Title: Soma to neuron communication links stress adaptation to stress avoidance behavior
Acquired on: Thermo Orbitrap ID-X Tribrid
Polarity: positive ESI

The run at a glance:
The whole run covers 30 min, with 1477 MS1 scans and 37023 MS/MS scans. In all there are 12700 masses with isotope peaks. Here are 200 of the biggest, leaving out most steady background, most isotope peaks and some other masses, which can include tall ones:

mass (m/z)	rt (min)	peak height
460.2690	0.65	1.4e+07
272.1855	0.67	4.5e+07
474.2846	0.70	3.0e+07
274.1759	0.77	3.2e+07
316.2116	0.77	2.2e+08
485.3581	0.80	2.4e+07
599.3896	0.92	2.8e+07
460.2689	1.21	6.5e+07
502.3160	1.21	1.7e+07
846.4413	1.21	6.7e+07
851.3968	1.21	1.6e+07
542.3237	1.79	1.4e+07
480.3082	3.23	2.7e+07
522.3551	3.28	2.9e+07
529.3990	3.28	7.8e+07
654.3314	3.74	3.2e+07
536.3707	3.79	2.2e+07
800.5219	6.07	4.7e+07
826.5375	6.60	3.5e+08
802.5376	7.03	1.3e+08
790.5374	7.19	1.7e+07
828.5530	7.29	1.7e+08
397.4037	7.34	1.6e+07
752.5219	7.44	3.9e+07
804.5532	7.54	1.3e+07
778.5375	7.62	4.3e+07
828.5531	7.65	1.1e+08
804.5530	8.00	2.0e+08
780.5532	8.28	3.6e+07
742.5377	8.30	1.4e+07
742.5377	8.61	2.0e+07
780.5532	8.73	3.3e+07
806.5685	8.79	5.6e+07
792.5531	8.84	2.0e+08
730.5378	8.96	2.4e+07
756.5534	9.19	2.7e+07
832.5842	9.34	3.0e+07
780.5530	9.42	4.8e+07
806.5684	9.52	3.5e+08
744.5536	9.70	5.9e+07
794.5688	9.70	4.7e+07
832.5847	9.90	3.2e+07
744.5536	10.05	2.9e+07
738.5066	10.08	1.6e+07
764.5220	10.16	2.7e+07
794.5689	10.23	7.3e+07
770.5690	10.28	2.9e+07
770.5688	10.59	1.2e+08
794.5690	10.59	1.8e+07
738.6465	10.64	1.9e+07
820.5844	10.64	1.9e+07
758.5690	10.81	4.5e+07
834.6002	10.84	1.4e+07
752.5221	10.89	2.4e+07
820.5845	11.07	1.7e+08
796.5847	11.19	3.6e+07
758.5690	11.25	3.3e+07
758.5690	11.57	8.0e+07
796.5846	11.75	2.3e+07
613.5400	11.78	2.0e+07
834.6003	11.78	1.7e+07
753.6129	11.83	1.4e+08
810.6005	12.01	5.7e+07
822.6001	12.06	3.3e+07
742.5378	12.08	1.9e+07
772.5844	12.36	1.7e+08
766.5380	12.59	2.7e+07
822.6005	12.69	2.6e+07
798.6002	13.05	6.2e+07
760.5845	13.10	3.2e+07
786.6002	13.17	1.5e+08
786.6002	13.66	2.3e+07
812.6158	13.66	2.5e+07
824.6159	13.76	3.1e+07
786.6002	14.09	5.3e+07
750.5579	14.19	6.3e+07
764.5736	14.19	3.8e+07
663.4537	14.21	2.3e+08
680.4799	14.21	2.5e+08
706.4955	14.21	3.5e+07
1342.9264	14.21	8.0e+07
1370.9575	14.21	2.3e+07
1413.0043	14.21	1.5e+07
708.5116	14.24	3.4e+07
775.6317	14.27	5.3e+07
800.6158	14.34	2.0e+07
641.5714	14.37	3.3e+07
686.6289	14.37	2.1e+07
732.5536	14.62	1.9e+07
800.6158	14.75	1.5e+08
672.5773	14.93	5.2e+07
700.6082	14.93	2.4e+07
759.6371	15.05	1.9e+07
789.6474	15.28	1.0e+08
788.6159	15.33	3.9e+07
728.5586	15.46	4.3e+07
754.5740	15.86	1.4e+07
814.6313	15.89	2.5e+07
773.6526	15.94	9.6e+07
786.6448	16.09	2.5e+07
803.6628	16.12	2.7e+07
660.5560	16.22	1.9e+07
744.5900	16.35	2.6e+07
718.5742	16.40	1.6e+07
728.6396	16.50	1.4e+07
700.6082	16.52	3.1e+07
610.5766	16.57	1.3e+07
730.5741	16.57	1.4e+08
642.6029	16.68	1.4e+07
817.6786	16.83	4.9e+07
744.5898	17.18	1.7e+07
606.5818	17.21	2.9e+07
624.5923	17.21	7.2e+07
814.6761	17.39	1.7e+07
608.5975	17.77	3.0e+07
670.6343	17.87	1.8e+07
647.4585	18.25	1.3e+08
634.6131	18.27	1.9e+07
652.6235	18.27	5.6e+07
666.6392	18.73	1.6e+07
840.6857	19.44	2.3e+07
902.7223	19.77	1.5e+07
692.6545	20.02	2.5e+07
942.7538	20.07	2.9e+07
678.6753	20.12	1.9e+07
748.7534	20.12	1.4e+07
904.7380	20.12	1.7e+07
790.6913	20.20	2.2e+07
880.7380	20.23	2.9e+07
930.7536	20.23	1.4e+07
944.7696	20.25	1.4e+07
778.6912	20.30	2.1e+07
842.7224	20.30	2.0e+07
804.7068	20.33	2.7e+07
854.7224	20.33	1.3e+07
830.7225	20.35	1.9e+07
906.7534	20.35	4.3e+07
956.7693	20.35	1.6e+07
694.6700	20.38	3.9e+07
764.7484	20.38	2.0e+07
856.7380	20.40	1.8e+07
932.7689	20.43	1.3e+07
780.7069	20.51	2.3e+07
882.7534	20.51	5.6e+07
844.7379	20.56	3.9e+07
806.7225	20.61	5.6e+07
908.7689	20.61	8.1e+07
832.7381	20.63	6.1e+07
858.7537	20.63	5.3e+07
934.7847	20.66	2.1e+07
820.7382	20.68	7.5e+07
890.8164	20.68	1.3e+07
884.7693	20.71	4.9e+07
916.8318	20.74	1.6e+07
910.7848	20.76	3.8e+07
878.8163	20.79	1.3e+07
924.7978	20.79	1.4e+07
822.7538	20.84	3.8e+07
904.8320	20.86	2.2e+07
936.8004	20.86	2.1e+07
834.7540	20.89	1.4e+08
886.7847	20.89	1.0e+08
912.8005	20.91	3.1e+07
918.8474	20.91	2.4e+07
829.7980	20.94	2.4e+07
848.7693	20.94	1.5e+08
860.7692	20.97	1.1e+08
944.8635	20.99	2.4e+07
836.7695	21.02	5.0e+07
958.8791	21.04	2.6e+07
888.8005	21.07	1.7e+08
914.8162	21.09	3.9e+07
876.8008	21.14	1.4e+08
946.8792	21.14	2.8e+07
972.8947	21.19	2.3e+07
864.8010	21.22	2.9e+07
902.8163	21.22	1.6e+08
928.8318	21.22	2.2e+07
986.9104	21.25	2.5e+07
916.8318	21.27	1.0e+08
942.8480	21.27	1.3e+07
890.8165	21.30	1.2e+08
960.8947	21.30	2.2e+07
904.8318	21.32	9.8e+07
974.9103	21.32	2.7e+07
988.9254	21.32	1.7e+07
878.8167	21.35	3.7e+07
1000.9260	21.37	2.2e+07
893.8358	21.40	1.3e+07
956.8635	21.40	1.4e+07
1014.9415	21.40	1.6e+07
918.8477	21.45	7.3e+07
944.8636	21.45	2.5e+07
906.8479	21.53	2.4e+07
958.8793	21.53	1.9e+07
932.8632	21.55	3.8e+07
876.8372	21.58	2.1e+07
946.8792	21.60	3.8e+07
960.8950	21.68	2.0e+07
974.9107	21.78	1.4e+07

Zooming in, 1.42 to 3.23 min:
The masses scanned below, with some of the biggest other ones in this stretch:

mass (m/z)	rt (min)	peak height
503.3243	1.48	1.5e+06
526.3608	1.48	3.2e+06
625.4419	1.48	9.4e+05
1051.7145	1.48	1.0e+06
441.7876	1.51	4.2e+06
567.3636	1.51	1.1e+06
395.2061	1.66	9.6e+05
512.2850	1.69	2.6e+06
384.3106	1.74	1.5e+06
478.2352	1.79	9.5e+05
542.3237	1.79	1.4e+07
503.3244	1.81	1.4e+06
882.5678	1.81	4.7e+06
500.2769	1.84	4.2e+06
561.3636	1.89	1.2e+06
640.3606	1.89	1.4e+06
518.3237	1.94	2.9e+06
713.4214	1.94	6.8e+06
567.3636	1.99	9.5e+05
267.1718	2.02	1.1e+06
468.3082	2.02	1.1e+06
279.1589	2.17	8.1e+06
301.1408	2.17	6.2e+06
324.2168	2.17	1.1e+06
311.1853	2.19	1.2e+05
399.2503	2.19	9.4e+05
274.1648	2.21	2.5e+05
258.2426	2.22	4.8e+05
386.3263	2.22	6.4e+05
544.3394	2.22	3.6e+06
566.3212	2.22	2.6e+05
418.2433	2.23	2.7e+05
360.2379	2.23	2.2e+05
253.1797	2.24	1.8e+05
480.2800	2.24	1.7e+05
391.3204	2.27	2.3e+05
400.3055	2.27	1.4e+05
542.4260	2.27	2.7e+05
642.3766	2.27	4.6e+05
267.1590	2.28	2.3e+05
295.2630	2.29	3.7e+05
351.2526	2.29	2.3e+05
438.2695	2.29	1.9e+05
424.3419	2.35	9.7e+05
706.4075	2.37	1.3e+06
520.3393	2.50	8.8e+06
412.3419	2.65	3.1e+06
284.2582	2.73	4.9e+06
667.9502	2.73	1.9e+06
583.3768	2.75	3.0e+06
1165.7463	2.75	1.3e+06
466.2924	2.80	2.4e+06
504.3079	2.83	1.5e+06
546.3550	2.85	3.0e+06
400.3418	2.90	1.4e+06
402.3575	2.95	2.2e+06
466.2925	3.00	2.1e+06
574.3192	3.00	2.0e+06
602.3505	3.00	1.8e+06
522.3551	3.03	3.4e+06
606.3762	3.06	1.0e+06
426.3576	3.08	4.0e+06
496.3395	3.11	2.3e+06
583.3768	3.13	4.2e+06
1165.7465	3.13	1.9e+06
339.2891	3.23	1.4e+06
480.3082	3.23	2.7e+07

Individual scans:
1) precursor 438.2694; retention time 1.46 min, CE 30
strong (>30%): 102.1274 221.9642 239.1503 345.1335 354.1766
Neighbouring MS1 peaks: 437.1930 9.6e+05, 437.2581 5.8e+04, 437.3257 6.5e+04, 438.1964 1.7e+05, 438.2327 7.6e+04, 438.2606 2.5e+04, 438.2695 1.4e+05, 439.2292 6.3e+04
Ion formula probably C20H40NO9+. This ion alone may not settle the call. The spectrum may be mixed.

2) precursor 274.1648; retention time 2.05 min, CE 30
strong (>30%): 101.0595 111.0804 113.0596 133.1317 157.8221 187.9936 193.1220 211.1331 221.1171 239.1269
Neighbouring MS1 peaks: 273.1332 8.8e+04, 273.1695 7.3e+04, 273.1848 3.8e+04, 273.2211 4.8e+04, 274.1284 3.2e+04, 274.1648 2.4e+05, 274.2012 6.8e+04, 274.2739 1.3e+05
Ion C13H24NO5+, likely [M+NH4]+ of C13H20O5; structure open.
Peak formulas, by exact mass:
- 101.0595 = C5H9O2+
- 111.0804 = C7H11O+
- 113.0596 = C6H9O2+
- 193.1220 = C12H17O2+
- 211.1331 = C12H19O3+ (CH5NO2 lost)
- 221.1171 = C13H17O3+ (2 H2O + NH3 lost)
- 239.1269 = C13H19O4+ (H2O + NH3 lost)

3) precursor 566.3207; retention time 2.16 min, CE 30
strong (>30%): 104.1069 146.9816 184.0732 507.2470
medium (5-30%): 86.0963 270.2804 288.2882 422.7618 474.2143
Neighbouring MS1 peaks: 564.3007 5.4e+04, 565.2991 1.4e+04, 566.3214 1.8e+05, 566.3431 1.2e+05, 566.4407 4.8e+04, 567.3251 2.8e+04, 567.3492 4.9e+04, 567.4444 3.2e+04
Ion formula C28H50NNaO7P+; adduct and structure open.
Peak formulas, by exact mass:
- 86.0963 = C5H12N+
- 104.1069 = C5H14NO+
- 146.9816 = C2H5NaO4P+
- 288.2882 = C17H38NO2+
- 507.2470 = C25H41NaO7P+ (C3H9N lost)

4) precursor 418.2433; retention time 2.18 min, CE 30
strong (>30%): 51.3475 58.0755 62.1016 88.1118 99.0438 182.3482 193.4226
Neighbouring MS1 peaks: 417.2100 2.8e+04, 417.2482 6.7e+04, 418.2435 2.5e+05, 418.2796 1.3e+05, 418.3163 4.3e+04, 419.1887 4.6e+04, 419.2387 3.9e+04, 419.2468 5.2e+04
Ion formula probably C20H36NO8+. A better scan would help confirm this. Much of the strong signal is not assigned to this ion.

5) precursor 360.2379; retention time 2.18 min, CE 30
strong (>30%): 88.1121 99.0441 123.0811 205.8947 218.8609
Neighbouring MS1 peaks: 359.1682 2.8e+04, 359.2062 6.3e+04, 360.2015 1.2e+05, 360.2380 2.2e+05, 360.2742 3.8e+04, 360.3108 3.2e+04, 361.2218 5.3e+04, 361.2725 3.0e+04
Ion formula probably C18H34NO6+. A better scan would help confirm this.
Peak formulas, by exact mass:
- 88.1121 = C5H14N+
- 99.0441 = C5H7O2+
- 123.0811 = C8H11O+

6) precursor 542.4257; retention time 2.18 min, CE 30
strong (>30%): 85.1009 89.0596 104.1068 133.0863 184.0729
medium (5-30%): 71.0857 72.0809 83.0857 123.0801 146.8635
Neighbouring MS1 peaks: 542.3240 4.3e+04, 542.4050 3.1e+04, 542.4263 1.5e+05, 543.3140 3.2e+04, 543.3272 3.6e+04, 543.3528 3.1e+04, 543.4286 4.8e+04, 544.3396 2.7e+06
Fragments with one fitting formula: 123.0801 C8H11O+, 104.1068 C5H14NO+, 89.0596 C4H9O2+, 85.1009 C6H13+, 83.0857 C6H11+, 72.0809 C4H10N+, 71.0857 C5H11+. The spectrum may be mixed.

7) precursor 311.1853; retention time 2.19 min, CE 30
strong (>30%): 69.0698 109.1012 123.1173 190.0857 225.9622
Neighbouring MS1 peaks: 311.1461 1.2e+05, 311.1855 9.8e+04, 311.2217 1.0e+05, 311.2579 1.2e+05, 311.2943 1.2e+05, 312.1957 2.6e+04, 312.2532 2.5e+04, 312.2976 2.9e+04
Ion formula probably C17H27O5+. A better scan would help confirm this. The spectrum may be mixed.
Peak formulas, by exact mass:
- 69.0698 = C5H9+
- 109.1012 = C8H13+
- 123.1173 = C9H15+

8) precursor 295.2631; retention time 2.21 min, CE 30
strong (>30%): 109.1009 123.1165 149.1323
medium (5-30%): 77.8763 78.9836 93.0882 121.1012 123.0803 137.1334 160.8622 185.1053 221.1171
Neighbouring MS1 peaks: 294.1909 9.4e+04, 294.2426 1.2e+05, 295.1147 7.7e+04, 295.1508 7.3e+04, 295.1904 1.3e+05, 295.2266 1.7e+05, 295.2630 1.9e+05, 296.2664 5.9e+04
Ion formula probably C19H35O2+. The spectrum may be mixed.
Peak formulas, by exact mass:
- 109.1009 = C8H13+
- 121.1012 = C9H13+
- 123.0803 = C8H11O+
- 123.1165 = C9H15+
- 149.1323 = C11H17+
Structure candidates for C19H34O2 [M+H]+, most likely first:
- methyl (2E,4E,6S)-4,6-dimethylhexadeca-2,4-dienoate, CCCCCCCCCCC(C)C=C(C)C=CC(=O)OC: 0.14
- not listed: 0.86

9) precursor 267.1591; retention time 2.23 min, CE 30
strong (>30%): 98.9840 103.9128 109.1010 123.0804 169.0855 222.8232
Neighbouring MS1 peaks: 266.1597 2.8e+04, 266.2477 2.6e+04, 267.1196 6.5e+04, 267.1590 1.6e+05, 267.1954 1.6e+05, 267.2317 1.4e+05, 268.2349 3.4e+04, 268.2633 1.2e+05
Ion formula C15H23O4+; adduct and structure open.
Peak formulas, by exact mass:
- 109.1010 = C8H13+
- 123.0804 = C8H11O+
- 169.0855 = C9H13O3+ (C6H10O lost)

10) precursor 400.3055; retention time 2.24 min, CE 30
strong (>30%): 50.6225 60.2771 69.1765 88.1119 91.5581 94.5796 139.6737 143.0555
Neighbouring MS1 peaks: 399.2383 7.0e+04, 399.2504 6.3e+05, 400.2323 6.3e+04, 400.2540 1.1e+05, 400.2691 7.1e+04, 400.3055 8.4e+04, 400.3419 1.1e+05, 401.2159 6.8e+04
Ion formula probably C22H42NO5+. A better scan would help confirm this. Much of the strong signal is not assigned to this ion. The spectrum may be mixed.

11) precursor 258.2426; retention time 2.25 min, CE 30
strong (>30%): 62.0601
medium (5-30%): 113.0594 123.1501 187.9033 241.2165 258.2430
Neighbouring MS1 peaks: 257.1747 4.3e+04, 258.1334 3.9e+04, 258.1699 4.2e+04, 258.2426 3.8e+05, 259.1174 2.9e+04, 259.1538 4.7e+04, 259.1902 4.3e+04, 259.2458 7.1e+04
Level 3: NAE 13:0 | C15H31NO2 | [M+H]+.
Peak formulas, by exact mass:
- 62.0601 = C2H8NO+
- 113.0594 = C6H9O2+
- 241.2165 = C15H29O2+ (NH3 lost)
- 258.2430 = precursor

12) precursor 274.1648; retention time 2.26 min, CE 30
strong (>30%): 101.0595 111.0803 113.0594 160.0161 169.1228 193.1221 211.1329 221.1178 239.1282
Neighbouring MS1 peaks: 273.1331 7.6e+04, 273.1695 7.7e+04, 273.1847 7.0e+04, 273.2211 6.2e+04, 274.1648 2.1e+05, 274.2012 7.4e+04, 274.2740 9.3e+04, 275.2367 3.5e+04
Ion C13H24NO5+, likely [M+NH4]+ of C13H20O5; structure open.
Peak formulas, by exact mass:
- 101.0595 = C5H9O2+
- 111.0803 = C7H11O+
- 113.0594 = C6H9O2+
- 169.1228 = C10H17O2+
- 193.1221 = C12H17O2+
- 211.1329 = C12H19O3+ (CH5NO2 lost)
- 239.1282 = C13H19O4+ (H2O + NH3 lost)
Structure candidates for C13H20O5 [M+NH4]+, most likely first:
- CC1CC(C)(C2OC(=O)C(C)C(O)C2C)OC1=O: 0.19
- CC(=O)C1(C)CC2(O)CC(C)(C(C)=O)OC2(C)O1: 0.08
- not listed: 0.73

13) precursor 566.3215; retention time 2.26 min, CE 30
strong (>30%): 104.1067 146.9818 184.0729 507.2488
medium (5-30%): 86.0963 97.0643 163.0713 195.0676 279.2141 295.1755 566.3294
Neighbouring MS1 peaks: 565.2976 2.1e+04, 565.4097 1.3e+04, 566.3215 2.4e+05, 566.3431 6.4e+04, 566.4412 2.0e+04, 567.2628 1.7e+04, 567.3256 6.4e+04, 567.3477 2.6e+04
Ion formula C28H50NNaO7P+; adduct and structure open.
Peak formulas, by exact mass:
- 86.0963 = C5H12N+
- 97.0643 = C6H9O+
- 104.1067 = C5H14NO+
- 146.9818 = C2H5NaO4P+

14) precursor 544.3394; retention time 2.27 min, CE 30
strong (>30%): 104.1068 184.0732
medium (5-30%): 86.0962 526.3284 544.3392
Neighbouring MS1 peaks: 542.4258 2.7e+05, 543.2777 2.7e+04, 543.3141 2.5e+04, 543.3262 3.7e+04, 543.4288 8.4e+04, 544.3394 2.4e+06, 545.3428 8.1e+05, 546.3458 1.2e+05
[M+H]+ of LPC 20:4, C28H50NO7P (rule-based lipid annotation). Double-bond position and branching are not determined.
Peak formulas, by exact mass:
- 86.0962 = C5H12N+
- 104.1068 = C5H14NO+
- 184.0732 = C5H15NO4P+
- 526.3284 = C28H49NO6P+ (H2O lost)
- 544.3392 = precursor

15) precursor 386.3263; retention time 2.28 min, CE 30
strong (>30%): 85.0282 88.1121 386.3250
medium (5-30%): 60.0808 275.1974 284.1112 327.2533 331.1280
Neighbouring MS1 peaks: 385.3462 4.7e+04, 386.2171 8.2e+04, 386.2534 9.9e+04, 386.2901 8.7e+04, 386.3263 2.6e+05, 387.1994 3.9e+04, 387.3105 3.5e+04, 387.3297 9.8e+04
Ion formula C22H44NO4+; adduct and structure open.
Peak formulas, by exact mass:
- 60.0808 = C3H10N+
- 85.0282 = C4H5O2+
- 88.1121 = C5H14N+
- 327.2533 = C19H35O4+ (C3H9N lost)
- 386.3250 = precursor

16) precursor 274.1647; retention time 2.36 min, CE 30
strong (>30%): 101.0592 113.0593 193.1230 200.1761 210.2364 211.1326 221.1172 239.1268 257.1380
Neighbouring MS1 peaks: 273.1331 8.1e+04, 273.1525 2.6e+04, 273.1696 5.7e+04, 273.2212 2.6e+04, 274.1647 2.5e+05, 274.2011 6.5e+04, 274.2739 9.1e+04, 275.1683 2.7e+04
Ion C13H24NO5+, likely [M+NH4]+ of C13H20O5; structure open.
Peak formulas, by exact mass:
- 101.0592 = C5H9O2+
- 113.0593 = C6H9O2+
- 211.1326 = C12H19O3+ (CH5NO2 lost)
- 221.1172 = C13H17O3+ (2 H2O + NH3 lost)
- 239.1268 = C13H19O4+ (H2O + NH3 lost)
- 257.1380 = C13H21O5+ (NH3 lost)

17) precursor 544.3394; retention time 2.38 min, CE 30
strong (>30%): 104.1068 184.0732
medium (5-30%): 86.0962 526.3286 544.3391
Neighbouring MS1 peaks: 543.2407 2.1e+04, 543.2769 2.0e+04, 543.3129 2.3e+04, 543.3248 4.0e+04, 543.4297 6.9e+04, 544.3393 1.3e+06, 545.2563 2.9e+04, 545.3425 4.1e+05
[M+H]+ of LPC 20:4, C28H50NO7P (rule-based lipid annotation). The chain is known only by its carbons and double bonds.
Peak formulas, by exact mass:
- 86.0962 = C5H12N+
- 104.1068 = C5H14NO+
- 184.0732 = C5H15NO4P+
- 526.3286 = C28H49NO6P+ (H2O lost)
- 544.3391 = precursor

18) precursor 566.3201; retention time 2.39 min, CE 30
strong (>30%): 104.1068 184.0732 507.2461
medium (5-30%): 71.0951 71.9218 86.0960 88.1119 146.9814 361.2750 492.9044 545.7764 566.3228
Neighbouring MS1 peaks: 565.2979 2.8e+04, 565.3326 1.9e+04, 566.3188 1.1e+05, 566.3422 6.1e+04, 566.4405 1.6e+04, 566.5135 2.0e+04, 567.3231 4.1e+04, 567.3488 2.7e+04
Comes out with scan 14, and the two masses fit one molecule, C28H50NO7P, as [M+H]+ there and [M+Na]+ here. That would make the ion C28H50NNaO7P+.
Peak formulas, by exact mass:
- 86.0960 = C5H12N+
- 88.1119 = C5H14N+
- 104.1068 = C5H14NO+
- 146.9814 = C2H5NaO4P+
- 507.2461 = C25H41NaO7P+ (C3H9N lost)
- 566.3228 = precursor

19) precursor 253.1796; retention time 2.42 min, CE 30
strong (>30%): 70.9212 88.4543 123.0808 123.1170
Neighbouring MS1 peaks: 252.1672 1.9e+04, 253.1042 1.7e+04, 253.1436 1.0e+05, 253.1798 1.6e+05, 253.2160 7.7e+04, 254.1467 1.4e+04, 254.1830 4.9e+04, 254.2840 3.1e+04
Ion formula C15H25O3+; adduct and structure open. The spectrum may be mixed.
Peak formulas, by exact mass:
- 123.0808 = C8H11O+
- 123.1170 = C9H15+

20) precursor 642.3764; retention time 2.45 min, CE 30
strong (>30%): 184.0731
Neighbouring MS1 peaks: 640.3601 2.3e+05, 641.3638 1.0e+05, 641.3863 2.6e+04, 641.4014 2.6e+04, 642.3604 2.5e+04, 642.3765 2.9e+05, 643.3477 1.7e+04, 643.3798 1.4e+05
Ion formula probably C33H57NO9P+.
Peak formulas, by exact mass:
- 184.0731 = C5H15NO4P+

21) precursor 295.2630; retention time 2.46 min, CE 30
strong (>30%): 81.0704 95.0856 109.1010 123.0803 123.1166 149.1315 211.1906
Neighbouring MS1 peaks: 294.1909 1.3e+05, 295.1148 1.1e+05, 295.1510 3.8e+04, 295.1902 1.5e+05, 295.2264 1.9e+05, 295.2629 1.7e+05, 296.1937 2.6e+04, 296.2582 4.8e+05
Ion formula C19H35O2+; adduct and structure open.
Peak formulas, by exact mass:
- 81.0704 = C6H9+
- 95.0856 = C7H11+
- 109.1010 = C8H13+
- 123.0803 = C8H11O+
- 123.1166 = C9H15+
- 149.1315 = C11H17+

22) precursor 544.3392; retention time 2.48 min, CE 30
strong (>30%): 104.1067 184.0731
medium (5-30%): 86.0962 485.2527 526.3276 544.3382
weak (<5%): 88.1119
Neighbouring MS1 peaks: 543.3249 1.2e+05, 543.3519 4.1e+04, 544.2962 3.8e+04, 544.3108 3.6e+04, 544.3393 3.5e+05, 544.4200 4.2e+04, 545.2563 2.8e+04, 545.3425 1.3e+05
[M+H]+ of LPC 20:4, C28H50NO7P (rule-based lipid annotation).
Peak formulas, by exact mass:
- 86.0962 = C5H12N+
- 88.1119 = C5H14N+
- 104.1067 = C5H14NO+
- 184.0731 = C5H15NO4P+
- 526.3276 = C28H49NO6P+ (H2O lost)
- 544.3382 = precursor

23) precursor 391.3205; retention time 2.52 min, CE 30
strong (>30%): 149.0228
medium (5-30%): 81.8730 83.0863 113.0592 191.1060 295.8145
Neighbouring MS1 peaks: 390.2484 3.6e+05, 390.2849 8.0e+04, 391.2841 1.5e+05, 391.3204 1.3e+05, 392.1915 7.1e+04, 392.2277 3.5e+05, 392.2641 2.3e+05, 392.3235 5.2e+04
Ion formula C25H43O3+; adduct and structure open. A better scan would help confirm this. The spectrum may be mixed.

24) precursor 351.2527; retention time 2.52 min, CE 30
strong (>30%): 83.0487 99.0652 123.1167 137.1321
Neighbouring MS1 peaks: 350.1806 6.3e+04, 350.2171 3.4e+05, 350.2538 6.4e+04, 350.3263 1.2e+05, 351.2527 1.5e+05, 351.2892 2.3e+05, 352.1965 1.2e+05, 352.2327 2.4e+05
Ion formula C21H35O4+; adduct and structure open.
Peak formulas, by exact mass:
- 83.0487 = C5H7O+
- 123.1167 = C9H15+
- 137.1321 = C10H17+
Structure candidates for C21H34O4 [M+H]+, most likely first:
- COC1C=C(CCC=C(C)CCC2C(C)(C)CCCC2(C)O)C(=O)O1: 0.18
- not listed: 0.82

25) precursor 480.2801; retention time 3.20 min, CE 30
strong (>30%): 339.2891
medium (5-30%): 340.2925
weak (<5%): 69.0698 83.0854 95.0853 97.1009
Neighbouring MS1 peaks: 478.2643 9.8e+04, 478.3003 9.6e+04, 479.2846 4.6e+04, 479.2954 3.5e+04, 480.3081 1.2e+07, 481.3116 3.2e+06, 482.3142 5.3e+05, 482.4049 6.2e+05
Ion formula probably C22H42NO10+. This spectrum alone may not be enough to confirm it. The spectrum may be mixed.
Peak formulas, by exact mass:
- 95.0853 = C7H11+
- 339.2891 = C21H39O3+

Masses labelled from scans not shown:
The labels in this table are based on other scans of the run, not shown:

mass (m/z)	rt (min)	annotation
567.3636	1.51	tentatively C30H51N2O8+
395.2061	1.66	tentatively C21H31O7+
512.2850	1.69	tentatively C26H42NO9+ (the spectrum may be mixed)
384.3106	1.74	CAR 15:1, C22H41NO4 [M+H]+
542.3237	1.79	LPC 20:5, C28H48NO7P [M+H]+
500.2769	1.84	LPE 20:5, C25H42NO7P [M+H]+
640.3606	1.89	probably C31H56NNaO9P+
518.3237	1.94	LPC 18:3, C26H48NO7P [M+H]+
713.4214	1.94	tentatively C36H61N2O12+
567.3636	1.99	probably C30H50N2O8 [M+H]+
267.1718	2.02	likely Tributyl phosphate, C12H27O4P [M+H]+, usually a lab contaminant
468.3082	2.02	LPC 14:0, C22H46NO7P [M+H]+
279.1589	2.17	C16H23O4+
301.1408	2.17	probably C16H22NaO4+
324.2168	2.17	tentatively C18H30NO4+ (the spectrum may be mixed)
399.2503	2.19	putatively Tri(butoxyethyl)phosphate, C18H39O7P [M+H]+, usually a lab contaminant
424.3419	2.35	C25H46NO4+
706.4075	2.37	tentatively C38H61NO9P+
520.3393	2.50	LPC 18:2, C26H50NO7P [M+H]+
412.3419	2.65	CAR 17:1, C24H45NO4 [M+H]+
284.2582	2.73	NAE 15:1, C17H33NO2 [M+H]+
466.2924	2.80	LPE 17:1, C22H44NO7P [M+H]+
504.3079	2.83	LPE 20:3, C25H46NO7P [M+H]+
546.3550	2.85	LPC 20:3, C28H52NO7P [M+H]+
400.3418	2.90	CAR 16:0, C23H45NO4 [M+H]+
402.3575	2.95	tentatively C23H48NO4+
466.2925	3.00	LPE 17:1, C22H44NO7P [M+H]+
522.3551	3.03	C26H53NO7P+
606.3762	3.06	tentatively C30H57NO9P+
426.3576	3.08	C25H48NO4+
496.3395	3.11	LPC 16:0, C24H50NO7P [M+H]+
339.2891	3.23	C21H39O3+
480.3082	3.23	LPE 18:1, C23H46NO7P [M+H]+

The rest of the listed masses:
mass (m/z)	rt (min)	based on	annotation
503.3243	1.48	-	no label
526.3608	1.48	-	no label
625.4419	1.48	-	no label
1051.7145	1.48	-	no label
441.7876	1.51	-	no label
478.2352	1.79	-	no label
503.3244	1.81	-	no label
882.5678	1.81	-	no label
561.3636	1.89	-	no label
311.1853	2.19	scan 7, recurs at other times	tentatively C17H27O5+ (the spectrum may be mixed) (perhaps background, or a peak's tail)
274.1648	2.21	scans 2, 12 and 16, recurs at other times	probably C13H20O5 [M+NH4]+ (perhaps background, or a peak's tail)
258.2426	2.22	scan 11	NAE 13:0, C15H31NO2 [M+H]+
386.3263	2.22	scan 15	C22H44NO4+
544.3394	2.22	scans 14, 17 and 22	LPC 20:4, C28H50NO7P [M+H]+
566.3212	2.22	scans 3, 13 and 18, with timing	probably [M+Na]+ of the molecule that gives 544.3394 (LPC 20:4)
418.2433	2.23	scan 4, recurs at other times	tentatively C20H36NO8+ (the spectrum may be mixed) (perhaps background, or a peak's tail)
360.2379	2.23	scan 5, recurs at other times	tentatively C18H34NO6+ (perhaps background, or a peak's tail)
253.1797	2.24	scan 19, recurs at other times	C15H25O3+ (the spectrum may be mixed) (perhaps background, or a peak's tail)
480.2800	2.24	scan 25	tentatively C22H42NO10+ (the spectrum may be mixed)
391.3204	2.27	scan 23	probably C25H43O3+ (the spectrum may be mixed)
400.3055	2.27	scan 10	tentatively C22H42NO5+ (the spectrum may be mixed)
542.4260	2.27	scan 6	no label
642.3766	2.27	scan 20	tentatively C33H57NO9P+
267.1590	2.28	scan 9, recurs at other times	C15H23O4+ (perhaps background, or a peak's tail)
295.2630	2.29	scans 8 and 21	tentatively C19H35O2+ (the spectrum may be mixed)
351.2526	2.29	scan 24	C21H35O4+
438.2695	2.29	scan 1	tentatively C20H40NO9+ (the spectrum may be mixed)
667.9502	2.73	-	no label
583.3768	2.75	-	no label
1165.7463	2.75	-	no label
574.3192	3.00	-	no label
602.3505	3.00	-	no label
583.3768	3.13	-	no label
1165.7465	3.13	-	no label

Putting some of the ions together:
- At 2.22 min, 2 masses probably come from one molecule, LPC 20:4 (C28H50NO7P): 544.3394 [M+H]+ and 566.3212 [M+Na]+.